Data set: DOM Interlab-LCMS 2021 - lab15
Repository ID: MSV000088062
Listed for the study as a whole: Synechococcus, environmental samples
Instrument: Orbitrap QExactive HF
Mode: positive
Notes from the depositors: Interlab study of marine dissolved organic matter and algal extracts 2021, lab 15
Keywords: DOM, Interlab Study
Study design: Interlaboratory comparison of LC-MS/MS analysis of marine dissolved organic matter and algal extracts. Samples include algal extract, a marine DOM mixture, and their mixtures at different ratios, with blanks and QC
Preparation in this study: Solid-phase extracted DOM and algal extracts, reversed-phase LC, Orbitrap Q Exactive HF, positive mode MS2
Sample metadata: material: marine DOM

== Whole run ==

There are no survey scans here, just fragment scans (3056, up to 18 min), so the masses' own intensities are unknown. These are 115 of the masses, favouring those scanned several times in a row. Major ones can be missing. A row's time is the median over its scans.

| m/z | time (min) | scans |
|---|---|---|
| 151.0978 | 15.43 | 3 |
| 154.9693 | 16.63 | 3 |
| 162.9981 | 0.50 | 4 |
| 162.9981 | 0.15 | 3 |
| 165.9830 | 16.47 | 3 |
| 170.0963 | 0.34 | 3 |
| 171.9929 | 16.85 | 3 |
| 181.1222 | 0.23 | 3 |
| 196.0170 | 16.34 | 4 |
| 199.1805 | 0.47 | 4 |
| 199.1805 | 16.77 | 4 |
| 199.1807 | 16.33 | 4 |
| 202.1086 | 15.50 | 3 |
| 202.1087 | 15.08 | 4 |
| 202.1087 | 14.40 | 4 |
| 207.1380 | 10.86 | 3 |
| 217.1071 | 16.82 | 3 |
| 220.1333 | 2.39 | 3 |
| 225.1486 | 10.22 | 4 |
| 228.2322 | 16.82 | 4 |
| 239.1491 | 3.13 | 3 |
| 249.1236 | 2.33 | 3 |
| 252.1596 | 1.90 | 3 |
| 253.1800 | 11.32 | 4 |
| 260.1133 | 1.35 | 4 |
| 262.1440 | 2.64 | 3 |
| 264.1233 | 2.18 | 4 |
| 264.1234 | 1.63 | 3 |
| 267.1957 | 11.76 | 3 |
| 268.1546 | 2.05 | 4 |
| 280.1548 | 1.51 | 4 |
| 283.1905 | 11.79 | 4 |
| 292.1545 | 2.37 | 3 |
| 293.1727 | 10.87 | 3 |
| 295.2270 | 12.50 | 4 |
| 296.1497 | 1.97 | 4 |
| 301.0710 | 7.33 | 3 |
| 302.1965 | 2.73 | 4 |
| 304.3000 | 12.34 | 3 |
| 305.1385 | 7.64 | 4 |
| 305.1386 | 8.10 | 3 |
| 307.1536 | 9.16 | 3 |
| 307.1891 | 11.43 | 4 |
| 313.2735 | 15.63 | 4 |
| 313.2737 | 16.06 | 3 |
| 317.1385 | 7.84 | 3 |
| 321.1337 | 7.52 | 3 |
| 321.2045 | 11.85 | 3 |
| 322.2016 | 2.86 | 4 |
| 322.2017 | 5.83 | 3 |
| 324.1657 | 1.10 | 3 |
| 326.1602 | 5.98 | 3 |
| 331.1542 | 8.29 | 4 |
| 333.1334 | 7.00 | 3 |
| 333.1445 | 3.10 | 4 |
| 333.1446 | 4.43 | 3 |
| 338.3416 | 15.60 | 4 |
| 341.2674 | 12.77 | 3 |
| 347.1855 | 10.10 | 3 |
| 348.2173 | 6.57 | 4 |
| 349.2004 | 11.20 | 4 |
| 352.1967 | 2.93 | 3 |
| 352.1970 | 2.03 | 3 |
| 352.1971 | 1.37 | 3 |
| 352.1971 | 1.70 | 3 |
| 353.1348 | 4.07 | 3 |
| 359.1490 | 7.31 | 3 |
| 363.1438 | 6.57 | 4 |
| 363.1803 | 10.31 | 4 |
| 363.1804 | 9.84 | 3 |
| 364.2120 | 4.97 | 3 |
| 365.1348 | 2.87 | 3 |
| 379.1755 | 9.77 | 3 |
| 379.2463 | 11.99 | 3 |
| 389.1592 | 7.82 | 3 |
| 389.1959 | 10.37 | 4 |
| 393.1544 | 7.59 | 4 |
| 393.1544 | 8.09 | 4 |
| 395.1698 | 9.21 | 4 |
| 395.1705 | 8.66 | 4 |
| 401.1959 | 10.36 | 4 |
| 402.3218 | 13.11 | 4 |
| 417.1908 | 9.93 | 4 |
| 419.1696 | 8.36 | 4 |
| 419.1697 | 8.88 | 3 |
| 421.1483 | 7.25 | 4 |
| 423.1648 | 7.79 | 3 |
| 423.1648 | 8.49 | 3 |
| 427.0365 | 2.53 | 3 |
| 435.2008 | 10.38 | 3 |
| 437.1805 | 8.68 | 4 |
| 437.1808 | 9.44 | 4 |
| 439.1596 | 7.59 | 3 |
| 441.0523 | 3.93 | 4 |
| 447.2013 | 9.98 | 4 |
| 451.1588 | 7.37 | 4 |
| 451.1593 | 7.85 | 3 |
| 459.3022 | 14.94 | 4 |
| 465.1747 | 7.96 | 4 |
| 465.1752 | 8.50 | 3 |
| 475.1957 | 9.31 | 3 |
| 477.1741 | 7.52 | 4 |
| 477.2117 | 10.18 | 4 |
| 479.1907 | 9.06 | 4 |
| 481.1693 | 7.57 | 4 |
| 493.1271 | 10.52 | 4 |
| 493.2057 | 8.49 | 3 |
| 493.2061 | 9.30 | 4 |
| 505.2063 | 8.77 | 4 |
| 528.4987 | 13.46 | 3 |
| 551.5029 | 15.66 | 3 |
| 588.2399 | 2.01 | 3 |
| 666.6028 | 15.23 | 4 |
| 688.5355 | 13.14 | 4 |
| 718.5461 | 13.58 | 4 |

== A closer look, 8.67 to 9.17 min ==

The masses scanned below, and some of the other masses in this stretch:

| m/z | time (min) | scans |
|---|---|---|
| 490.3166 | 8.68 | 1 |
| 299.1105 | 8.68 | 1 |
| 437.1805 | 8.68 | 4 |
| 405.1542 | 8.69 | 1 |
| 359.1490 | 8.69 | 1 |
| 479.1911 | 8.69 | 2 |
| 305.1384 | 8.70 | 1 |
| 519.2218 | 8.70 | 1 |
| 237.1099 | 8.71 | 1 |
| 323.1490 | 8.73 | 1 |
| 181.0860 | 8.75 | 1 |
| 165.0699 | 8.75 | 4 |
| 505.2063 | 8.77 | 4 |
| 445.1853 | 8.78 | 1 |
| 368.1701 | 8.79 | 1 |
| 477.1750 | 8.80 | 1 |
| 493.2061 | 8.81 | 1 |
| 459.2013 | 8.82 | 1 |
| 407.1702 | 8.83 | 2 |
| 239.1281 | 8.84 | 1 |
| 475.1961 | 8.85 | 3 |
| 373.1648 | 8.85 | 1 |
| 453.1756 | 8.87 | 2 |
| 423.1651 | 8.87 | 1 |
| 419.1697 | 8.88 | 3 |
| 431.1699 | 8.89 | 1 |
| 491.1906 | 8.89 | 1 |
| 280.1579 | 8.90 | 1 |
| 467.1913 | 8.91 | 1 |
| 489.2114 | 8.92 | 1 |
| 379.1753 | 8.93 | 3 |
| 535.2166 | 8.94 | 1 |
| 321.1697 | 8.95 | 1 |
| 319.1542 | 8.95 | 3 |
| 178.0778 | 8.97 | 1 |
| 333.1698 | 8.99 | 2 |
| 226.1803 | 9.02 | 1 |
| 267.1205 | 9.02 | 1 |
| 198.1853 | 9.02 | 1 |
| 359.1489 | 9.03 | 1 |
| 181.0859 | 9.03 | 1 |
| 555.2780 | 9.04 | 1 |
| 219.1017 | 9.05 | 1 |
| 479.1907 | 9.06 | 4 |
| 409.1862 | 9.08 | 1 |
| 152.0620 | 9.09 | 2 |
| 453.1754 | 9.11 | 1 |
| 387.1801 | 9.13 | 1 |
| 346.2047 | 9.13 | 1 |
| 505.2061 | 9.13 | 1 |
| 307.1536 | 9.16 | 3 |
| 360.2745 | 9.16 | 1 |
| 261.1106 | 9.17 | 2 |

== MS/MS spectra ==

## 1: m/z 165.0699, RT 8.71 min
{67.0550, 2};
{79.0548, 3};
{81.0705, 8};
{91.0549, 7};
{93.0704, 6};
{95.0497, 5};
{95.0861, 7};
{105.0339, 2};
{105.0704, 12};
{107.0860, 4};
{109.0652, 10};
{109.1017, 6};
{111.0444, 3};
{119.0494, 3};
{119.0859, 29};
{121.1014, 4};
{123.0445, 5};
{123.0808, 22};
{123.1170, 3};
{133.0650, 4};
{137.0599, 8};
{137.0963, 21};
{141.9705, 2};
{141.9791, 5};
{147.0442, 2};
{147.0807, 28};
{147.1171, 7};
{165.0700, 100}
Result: By mass alone: 91.0549 C7H7+. Often a marker: 91.0549 (benzyl or tropylium); isomers are possible. No formula scored well. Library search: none.

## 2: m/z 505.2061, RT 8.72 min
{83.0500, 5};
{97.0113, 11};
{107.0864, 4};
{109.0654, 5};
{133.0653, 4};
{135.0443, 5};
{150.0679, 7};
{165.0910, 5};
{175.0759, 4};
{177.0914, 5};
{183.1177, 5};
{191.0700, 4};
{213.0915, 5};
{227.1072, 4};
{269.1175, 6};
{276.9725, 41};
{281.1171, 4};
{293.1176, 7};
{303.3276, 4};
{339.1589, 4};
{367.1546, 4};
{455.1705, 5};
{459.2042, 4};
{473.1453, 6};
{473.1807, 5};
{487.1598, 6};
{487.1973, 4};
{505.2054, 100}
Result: Neutral losses: H2O to 487.1973, CH4O to 473.1807. By mass alone: 109.0654 C7H9O+, 107.0864 C8H11+, 83.0500 C5H7O+. No formula scored well. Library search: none.

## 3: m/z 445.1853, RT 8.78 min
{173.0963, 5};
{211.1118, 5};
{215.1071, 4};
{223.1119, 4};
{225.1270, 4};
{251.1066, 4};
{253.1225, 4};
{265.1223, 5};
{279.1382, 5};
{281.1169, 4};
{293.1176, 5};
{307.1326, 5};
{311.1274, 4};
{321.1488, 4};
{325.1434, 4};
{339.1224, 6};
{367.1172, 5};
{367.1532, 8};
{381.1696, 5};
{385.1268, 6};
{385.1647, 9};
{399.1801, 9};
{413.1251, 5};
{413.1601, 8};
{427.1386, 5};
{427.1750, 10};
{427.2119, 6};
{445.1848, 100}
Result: Ion formula probably C24H29O8+.
Annotated peaks: 445.1848 = C24H29O8+ (precursor); 427.1750 = C24H27O7+ (H2O lost); 413.1601 = C23H25O7+ (CH4O lost); 399.1801 = C23H27O6+ (CH2O2 lost); 385.1647 = C22H25O6+ (C2H4O2 lost); 381.1696 = C23H25O5+ (CH2O2 + H2O lost); 325.1434 = C20H21O4+; 321.1488 = C21H21O3+; 293.1176 = C19H17O3+; 279.1382 = C19H19O2+; 265.1223 = C18H17O2+; 253.1225 = C17H17O2+; 251.1066 = C17H15O2+; 223.1119 = C16H15O+; 215.1071 = C14H15O2+; 211.1118 = C15H15O+; 173.0963 = C12H13O+

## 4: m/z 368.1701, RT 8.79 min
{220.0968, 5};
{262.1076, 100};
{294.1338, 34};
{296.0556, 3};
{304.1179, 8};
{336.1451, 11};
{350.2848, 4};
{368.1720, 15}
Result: Ion formula C18H26NO7+; adduct and structure open.
Annotated peaks: 368.1720 = C18H26NO7+ (precursor); 336.1451 = C17H22NO6+ (CH4O lost); 304.1179 = C16H18NO5+; 294.1338 = C15H20NO5+ (C3H6O2 lost); 262.1076 = C14H16NO4+; 220.0968 = C12H14NO3+

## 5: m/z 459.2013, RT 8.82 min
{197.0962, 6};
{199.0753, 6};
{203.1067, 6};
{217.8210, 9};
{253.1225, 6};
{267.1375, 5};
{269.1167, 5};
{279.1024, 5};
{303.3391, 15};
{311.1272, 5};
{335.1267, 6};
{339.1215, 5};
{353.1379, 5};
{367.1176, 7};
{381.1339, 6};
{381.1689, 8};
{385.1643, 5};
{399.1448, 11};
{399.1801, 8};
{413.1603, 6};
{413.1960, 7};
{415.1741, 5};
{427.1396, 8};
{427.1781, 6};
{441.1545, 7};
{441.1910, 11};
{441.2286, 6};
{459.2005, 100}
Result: Ion formula C25H31O8+; adduct and structure open.

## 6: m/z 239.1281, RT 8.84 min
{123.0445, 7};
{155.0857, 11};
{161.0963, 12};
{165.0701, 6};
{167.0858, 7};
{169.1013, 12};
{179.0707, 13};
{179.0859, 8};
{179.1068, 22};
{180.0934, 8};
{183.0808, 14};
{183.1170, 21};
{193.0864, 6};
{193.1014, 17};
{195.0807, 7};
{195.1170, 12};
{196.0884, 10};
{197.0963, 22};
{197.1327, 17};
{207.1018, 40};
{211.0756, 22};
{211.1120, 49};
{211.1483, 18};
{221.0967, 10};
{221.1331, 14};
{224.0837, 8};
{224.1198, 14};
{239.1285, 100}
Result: Ion formula probably C13H19O4+. This ion alone may not settle the call.

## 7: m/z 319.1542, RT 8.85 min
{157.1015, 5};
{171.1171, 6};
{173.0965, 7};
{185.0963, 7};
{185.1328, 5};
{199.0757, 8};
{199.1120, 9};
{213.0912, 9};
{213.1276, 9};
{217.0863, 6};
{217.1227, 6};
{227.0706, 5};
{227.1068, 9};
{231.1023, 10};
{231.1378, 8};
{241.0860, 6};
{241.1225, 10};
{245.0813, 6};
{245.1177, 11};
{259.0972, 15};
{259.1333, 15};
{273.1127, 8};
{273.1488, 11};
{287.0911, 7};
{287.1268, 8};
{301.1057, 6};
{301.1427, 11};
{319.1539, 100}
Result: Ion formula C18H23O5+; adduct and structure open.
Annotated peaks: 319.1539 = C18H23O5+ (precursor); 273.1488 = C17H21O3+ (CH2O2 lost); 273.1127 = C16H17O4+ (C2H6O lost); 259.1333 = C16H19O3+ (C2H4O2 lost); 259.0972 = C15H15O4+ (C3H8O lost); 245.1177 = C15H17O3+ (C3H6O2 lost); 245.0813 = C14H13O4+ (C4H10O lost); 241.1225 = C16H17O2+ (C2H6O3 lost); 241.0860 = C15H13O3+; 231.1378 = C15H19O2+ (C3H4O3 lost); 231.1023 = C14H15O3+ (C4H8O2 lost); 227.1068 = C15H15O2+ (C3H8O3 lost); 217.1227 = C14H17O2+; 217.0863 = C13H13O3+; 213.1276 = C15H17O+; 213.0912 = C14H13O2+; 199.1120 = C14H15O+; 199.0757 = C13H11O2+; 185.1328 = C14H17+; 185.0963 = C13H13O+; 173.0965 = C12H13O+; 171.1171 = C13H15+; 157.1015 = C12H13+

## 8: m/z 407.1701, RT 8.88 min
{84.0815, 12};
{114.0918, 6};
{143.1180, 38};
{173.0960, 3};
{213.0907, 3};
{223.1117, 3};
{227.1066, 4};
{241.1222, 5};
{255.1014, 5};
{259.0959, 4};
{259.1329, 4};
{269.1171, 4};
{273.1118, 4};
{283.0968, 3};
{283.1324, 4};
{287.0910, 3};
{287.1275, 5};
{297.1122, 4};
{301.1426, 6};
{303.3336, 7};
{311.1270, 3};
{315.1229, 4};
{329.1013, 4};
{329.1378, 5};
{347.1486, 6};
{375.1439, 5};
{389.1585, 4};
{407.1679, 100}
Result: Neutral losses: CH4O to 375.1439, C6H12O6 to 227.1066. By mass alone: 143.1180 C7H15N2O+, 114.0918 C6H12NO+, 84.0815 C5H10N+. Often a marker: 84.0815 (lysine or pipecolate immonium); isomers are possible. No formula scored well. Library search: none.

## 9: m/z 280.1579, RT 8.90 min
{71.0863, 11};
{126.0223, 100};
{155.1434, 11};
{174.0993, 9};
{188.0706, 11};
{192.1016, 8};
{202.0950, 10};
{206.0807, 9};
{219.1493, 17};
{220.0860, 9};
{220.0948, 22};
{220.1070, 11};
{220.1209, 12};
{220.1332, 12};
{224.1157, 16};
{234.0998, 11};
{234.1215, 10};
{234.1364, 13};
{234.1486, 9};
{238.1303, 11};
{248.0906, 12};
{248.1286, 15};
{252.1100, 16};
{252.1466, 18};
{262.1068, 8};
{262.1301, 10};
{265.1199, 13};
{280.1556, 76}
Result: By mass alone: 155.1434 C10H19O+, 71.0863 C5H11+. No formula scored well. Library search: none.

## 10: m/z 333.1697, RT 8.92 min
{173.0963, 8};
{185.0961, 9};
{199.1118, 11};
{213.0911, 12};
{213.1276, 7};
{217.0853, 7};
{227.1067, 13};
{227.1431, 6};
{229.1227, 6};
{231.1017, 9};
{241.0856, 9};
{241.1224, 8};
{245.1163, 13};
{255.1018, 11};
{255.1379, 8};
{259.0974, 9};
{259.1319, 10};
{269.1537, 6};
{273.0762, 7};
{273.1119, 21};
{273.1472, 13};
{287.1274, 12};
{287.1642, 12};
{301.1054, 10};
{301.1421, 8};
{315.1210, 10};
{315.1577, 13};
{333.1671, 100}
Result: Neutral losses: CH2O2 to 287.1642, CH2O2 + H2O to 269.1537. No formula scored well. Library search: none.

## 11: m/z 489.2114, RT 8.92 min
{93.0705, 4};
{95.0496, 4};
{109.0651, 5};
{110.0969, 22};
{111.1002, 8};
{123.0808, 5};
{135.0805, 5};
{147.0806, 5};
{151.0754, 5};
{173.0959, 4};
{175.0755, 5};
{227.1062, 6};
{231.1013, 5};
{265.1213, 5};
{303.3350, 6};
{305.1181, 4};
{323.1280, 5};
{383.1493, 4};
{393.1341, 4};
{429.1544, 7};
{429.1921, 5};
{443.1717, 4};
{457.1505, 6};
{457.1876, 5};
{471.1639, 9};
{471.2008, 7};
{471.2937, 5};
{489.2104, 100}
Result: Neutral losses: CH4O to 457.1876, C2H6O to 443.1717, C2H4O2 to 429.1921. By mass alone: 123.0808 C8H11O+, 110.0969 C7H12N+, 109.0651 C7H9O+, 95.0496 C6H7O+, 93.0705 C7H9+. No formula scored well. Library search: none.

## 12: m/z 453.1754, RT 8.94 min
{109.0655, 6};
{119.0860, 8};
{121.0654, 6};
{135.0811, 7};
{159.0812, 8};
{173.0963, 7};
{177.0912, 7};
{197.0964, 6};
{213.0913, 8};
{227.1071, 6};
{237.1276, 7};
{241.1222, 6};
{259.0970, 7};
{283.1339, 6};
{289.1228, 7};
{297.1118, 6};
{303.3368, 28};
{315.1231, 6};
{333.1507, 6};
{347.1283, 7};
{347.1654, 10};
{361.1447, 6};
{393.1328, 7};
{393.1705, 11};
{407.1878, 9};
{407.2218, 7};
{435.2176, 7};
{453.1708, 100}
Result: By mass alone: 135.0811 C9H11O+, 121.0654 C8H9O+, 119.0860 C9H11+, 109.0655 C7H9O+. No formula scored well. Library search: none.

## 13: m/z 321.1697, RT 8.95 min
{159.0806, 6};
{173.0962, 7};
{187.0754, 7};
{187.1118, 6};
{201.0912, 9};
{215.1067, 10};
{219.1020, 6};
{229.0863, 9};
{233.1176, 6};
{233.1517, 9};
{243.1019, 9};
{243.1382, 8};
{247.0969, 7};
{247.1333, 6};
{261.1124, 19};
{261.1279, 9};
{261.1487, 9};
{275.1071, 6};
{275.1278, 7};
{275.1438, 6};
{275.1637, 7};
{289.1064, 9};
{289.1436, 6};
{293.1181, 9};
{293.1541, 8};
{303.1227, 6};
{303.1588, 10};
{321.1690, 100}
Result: Likely formula C18H24O5 ([M+H]+, ion C18H25O5+). This scan alone may not settle the call.
Ranked candidates for C18H24O5 [M+H]+: Zearalanone, CC1CCCC(=O)CCCCCc2cc(O)cc(O)c2C(=O)O1 (5%); Tricycloalternarene a, CC(CCC(=O)O)C1=CCC2(C)OC3=C(CC12)C(=O)C(O)CC3 (3%); Tricycloalternarene L, CC(CCC(=O)O)C1=CCC2(C)OC3=C(CC12)C(=O)CCC3O (3%); something else (89%)
Annotated peaks: 321.1690 = C18H25O5+ (precursor); 289.1436 = C17H21O4+ (CH4O lost); 275.1278 = C16H19O4+ (C2H6O lost); 261.1487 = C16H21O3+ (C2H4O2 lost); 261.1124 = C15H17O4+ (C3H8O lost); 247.1333 = C15H19O3+ (C3H6O2 lost); 247.0969 = C14H15O4+ (C4H10O lost); 243.1382 = C16H19O2+ (C2H6O3 lost); 243.1019 = C15H15O3+; 233.1176 = C14H17O3+ (C4H8O2 lost); 219.1020 = C13H15O3+; 215.1067 = C14H15O2+; 201.0912 = C13H13O2+; 187.1118 = C13H15O+; 187.0754 = C12H11O2+; 173.0962 = C12H13O+; 159.0806 = C11H11O+

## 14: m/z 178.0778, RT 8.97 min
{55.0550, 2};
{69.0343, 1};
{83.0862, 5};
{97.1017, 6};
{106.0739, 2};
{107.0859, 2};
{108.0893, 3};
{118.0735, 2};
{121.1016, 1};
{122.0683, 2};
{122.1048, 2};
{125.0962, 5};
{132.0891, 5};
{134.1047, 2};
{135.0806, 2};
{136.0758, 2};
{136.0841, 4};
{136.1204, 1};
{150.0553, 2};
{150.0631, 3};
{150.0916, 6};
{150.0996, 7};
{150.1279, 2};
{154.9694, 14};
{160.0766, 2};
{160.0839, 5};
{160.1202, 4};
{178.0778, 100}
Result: No formula scored well. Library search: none.

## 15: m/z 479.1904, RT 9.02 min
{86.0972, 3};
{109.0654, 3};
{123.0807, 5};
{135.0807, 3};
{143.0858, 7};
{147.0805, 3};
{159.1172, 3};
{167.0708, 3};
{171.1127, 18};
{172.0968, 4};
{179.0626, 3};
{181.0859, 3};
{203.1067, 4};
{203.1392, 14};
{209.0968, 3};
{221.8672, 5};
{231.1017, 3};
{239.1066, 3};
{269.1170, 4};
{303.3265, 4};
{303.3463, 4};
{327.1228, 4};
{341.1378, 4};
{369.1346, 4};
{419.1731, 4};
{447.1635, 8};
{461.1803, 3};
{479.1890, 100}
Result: Neutral losses: H2O to 461.1803. By mass alone: 159.1172 C12H15+, 143.0858 C11H11+, 135.0807 C9H11O+, 123.0807 C8H11O+, 109.0654 C7H9O+, 86.0972 C5H12N+. Often a marker: 86.0972 (leucine or isoleucine immonium); isomers are possible. No formula scored well. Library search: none.

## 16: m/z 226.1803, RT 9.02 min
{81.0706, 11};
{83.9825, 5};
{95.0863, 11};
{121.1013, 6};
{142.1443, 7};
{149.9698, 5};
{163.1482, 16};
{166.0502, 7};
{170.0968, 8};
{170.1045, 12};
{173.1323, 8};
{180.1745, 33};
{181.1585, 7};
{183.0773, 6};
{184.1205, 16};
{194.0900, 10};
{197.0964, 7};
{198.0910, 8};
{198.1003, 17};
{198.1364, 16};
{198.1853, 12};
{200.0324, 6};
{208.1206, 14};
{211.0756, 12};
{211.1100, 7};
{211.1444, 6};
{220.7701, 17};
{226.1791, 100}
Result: Neutral losses: CO to 198.1853, CH3NO to 181.1585, CH2O2 to 180.1745. By mass alone: 163.1482 C12H19+, 121.1013 C9H13+, 95.0863 C7H11+, 81.0706 C6H9+. No formula scored well. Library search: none.

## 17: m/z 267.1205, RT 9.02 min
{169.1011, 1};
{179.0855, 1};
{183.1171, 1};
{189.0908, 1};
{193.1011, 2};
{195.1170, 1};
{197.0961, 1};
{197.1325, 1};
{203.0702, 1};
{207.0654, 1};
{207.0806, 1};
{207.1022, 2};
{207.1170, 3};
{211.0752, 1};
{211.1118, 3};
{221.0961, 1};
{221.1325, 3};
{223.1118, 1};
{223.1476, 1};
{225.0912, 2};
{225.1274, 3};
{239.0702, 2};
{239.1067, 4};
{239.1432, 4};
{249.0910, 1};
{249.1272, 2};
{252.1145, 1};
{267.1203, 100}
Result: Probably not a sample metabolite as such: calcium adduct ion, CaC12H23N2S+.

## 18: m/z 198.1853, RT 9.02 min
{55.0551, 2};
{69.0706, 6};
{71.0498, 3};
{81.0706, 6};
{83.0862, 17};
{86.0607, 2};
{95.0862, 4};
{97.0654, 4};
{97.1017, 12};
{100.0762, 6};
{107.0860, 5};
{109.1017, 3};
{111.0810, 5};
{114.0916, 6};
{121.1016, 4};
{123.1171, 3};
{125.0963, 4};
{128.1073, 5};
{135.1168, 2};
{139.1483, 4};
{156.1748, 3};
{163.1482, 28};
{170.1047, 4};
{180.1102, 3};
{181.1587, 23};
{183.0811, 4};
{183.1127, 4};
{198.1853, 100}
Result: Ion formula C12H24NO+; adduct and structure open.
Annotated peaks: 198.1853 = C12H24NO+ (precursor); 181.1587 = C12H21O+ (NH3 lost); 163.1482 = C12H19+ (H2O + NH3 lost); 156.1748 = C10H22N+ (C2H2O lost); 139.1483 = C10H19+ (C2H5NO lost); 135.1168 = C10H15+; 128.1073 = C7H14NO+ (C5H10 lost); 125.0963 = C8H13O+ (C4H11N lost); 123.1171 = C9H15+ (C3H9NO lost); 121.1016 = C9H13+; 114.0916 = C6H12NO+ (C6H12 lost); 111.0810 = C7H11O+ (C5H13N lost); 109.1017 = C8H13+ (C4H11NO lost); 107.0860 = C8H11+; 100.0762 = C5H10NO+ (C7H14 lost); 97.1017 = C7H13+; 97.0654 = C6H9O+; 95.0862 = C7H11+; 86.0607 = C4H8NO+; 83.0862 = C6H11+; 81.0706 = C6H9+; 71.0498 = C4H7O+; 69.0706 = C5H9+; 55.0551 = C4H7+

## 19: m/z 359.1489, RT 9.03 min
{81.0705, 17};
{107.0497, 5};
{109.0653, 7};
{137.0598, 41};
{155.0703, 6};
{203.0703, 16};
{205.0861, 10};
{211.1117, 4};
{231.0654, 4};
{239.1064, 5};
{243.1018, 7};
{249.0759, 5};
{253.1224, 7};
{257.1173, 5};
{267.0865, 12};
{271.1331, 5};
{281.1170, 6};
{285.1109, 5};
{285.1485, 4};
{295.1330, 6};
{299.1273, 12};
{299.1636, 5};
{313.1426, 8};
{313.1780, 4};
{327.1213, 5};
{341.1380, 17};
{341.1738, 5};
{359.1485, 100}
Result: Ion formula C20H23O6+; adduct and structure open.
Annotated peaks: 359.1485 = C20H23O6+ (precursor); 295.1330 = C19H19O3+ (CH2O2 + H2O lost); 285.1485 = C18H21O3+ (C2H2O3 lost); 271.1331 = C17H19O3+ (C3H4O3 lost); 267.0865 = C13H15O6+ (C7H8 lost); 257.1173 = C16H17O3+; 253.1224 = C17H17O2+; 249.0759 = C13H13O5+; 243.1018 = C15H15O3+; 231.0654 = C13H11O4+; 211.1117 = C15H15O+; 205.0861 = C12H13O3+; 203.0703 = C12H11O3+; 155.0703 = C8H11O3+; 137.0598 = C8H9O2+; 109.0653 = C7H9O+; 107.0497 = C7H7O+; 81.0705 = C6H9+

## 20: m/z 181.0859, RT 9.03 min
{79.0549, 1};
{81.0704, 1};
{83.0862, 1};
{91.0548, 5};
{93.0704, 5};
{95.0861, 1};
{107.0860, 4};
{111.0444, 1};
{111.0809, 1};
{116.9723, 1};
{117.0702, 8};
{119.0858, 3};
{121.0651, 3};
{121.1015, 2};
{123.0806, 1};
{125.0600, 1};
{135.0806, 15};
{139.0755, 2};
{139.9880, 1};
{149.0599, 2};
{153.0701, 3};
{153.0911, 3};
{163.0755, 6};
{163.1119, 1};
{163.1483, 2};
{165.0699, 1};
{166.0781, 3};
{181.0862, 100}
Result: Ion formula C10H13O3+; adduct and structure open.
Annotated peaks: 181.0862 = C10H13O3+ (precursor); 163.0755 = C10H11O2+ (H2O lost); 153.0911 = C9H13O2+ (CO lost); 149.0599 = C9H9O2+ (CH4O lost); 139.0755 = C8H11O2+ (C2H2O lost); 135.0806 = C9H11O+ (CH2O2 lost); 125.0600 = C7H9O2+ (C3H4O lost); 123.0806 = C8H11O+ (C2H2O2 lost); 121.0651 = C8H9O+ (C2H4O2 lost); 119.0858 = C9H11+ (CH2O3 lost); 117.0702 = C9H9+ (CH2O2 + H2O lost); 111.0809 = C7H11O+ (C3H2O2 lost); 111.0444 = C6H7O2+ (C4H6O lost); 107.0860 = C8H11+ (C2H2O3 lost); 95.0861 = C7H11+ (C3H2O3 lost); 93.0704 = C7H9+ (C3H4O3 lost); 91.0548 = C7H7+ (C3H6O3 lost); 83.0862 = C6H11+ (C4H2O3 lost); 81.0704 = C6H9+; 79.0549 = C6H7+

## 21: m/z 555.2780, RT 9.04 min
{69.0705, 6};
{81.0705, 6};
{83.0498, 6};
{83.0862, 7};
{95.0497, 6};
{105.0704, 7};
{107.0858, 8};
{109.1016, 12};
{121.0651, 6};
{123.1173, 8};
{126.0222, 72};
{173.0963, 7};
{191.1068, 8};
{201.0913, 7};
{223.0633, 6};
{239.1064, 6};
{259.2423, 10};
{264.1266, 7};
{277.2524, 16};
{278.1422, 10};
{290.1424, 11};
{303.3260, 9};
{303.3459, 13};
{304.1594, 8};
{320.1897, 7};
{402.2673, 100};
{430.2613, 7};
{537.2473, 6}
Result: Likely formula C24H46N2O8S2 ([M+H]+, ion C24H47N2O8S2+).
Annotated peaks: 402.2673 = C21H40NO4S+; 320.1897 = C15H30NO4S+; 304.1594 = C14H26NO4S+; 277.2524 = C19H33O+; 259.2423 = C19H31+; 239.1064 = C8H19N2O4S+; 201.0913 = C13H13O2+; 191.1068 = C12H15O2+; 173.0963 = C12H13O+; 126.0222 = C2H8NO3S+; 123.1173 = C9H15+; 121.0651 = C8H9O+; 109.1016 = C8H13+; 107.0858 = C8H11+; 105.0704 = C8H9+; 95.0497 = C6H7O+; 83.0862 = C6H11+; 83.0498 = C5H7O+; 81.0705 = C6H9+; 69.0705 = C5H9+

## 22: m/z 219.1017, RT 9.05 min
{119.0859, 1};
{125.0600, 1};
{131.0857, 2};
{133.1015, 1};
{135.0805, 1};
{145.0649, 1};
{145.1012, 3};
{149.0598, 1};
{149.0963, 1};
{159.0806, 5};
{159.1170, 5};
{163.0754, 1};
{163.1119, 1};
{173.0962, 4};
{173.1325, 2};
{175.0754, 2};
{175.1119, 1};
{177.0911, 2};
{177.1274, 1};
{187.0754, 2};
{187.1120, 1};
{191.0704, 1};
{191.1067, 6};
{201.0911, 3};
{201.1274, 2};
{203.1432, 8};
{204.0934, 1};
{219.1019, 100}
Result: Ion formula C13H15O3+; adduct and structure open.
Annotated peaks: 219.1019 = C13H15O3+ (precursor); 201.0911 = C13H13O2+ (H2O lost); 191.1067 = C12H15O2+ (CO lost); 191.0704 = C11H11O3+ (C2H4 lost); 187.0754 = C12H11O2+ (CH4O lost); 177.0911 = C11H13O2+ (C2H2O lost); 175.1119 = C12H15O+ (CO2 lost); 175.0754 = C11H11O2+ (C2H4O lost); 173.0962 = C12H13O+ (CH2O2 lost); 163.1119 = C11H15O+ (C2O2 lost); 163.0754 = C10H11O2+ (C3H4O lost); 159.0806 = C11H11O+ (C2H4O2 lost); 149.0963 = C10H13O+ (C3H2O2 lost); 149.0598 = C9H9O2+ (C4H6O lost); 145.1012 = C11H13+ (C2H2O3 lost); 145.0649 = C10H9O+ (C3H6O2 lost); 135.0805 = C9H11O+ (C4H4O2 lost); 133.1015 = C10H13+ (C3H2O3 lost); 131.0857 = C10H11+ (C3H4O3 lost); 125.0600 = C7H9O2+ (C6H6O lost); 119.0859 = C9H11+

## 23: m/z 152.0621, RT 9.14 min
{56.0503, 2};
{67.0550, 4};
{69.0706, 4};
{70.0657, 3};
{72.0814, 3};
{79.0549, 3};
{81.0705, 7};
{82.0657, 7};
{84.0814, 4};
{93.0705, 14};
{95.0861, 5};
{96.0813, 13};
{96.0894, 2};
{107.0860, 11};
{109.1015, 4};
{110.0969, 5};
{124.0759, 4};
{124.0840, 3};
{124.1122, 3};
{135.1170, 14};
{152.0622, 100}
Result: By mass alone: 72.0814 C4H10N+. No formula scored well. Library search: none.

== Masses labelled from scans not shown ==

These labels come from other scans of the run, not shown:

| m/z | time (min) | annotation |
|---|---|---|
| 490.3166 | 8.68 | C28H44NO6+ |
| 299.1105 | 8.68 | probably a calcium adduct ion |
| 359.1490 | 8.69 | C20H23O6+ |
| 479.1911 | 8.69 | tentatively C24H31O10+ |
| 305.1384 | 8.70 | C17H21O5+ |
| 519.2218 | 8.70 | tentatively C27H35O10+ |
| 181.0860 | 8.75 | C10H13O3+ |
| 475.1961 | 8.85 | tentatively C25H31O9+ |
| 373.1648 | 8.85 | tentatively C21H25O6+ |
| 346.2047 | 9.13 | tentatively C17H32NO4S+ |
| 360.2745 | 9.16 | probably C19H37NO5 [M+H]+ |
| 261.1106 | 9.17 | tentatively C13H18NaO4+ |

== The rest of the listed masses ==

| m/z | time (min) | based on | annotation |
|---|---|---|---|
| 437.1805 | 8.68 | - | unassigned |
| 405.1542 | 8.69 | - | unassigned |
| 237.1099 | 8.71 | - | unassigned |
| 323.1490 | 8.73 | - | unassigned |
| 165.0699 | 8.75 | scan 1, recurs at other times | unassigned (perhaps background, or a peak's tail) |
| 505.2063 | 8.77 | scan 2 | unassigned |
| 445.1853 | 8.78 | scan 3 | tentatively C24H29O8+ |
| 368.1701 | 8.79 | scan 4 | C18H26NO7+ |
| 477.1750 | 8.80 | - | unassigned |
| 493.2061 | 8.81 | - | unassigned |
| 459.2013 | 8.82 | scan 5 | probably C25H31O8+ |
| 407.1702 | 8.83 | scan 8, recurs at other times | unassigned (perhaps background, or a peak's tail) |
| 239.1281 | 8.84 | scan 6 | tentatively C13H19O4+ |
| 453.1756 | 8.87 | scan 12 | unassigned |
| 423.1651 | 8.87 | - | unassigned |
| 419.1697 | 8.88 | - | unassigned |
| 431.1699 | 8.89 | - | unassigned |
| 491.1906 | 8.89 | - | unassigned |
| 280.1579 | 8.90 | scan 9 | unassigned |
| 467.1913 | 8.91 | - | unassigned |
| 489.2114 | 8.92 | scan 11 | unassigned |
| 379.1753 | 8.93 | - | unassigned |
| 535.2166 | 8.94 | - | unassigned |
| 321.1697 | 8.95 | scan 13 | probably C18H24O5 [M+H]+ |
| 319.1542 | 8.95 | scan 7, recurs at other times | C18H23O5+ (perhaps background, or a peak's tail) |
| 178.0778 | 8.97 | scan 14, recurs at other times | unassigned (perhaps background, or a peak's tail) |
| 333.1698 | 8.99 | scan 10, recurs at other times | unassigned (perhaps background, or a peak's tail) |
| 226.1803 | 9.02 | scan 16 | unassigned |
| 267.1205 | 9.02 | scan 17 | probably a calcium adduct ion |
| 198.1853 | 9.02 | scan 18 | C12H24NO+ |
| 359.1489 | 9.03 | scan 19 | C20H23O6+ |
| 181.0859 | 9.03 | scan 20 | C10H13O3+ |
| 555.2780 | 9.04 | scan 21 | probably C24H46N2O8S2 [M+H]+ |
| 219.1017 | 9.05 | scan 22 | C13H15O3+ |
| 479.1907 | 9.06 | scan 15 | unassigned |
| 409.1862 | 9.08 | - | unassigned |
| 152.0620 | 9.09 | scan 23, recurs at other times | unassigned (perhaps background, or a peak's tail) |
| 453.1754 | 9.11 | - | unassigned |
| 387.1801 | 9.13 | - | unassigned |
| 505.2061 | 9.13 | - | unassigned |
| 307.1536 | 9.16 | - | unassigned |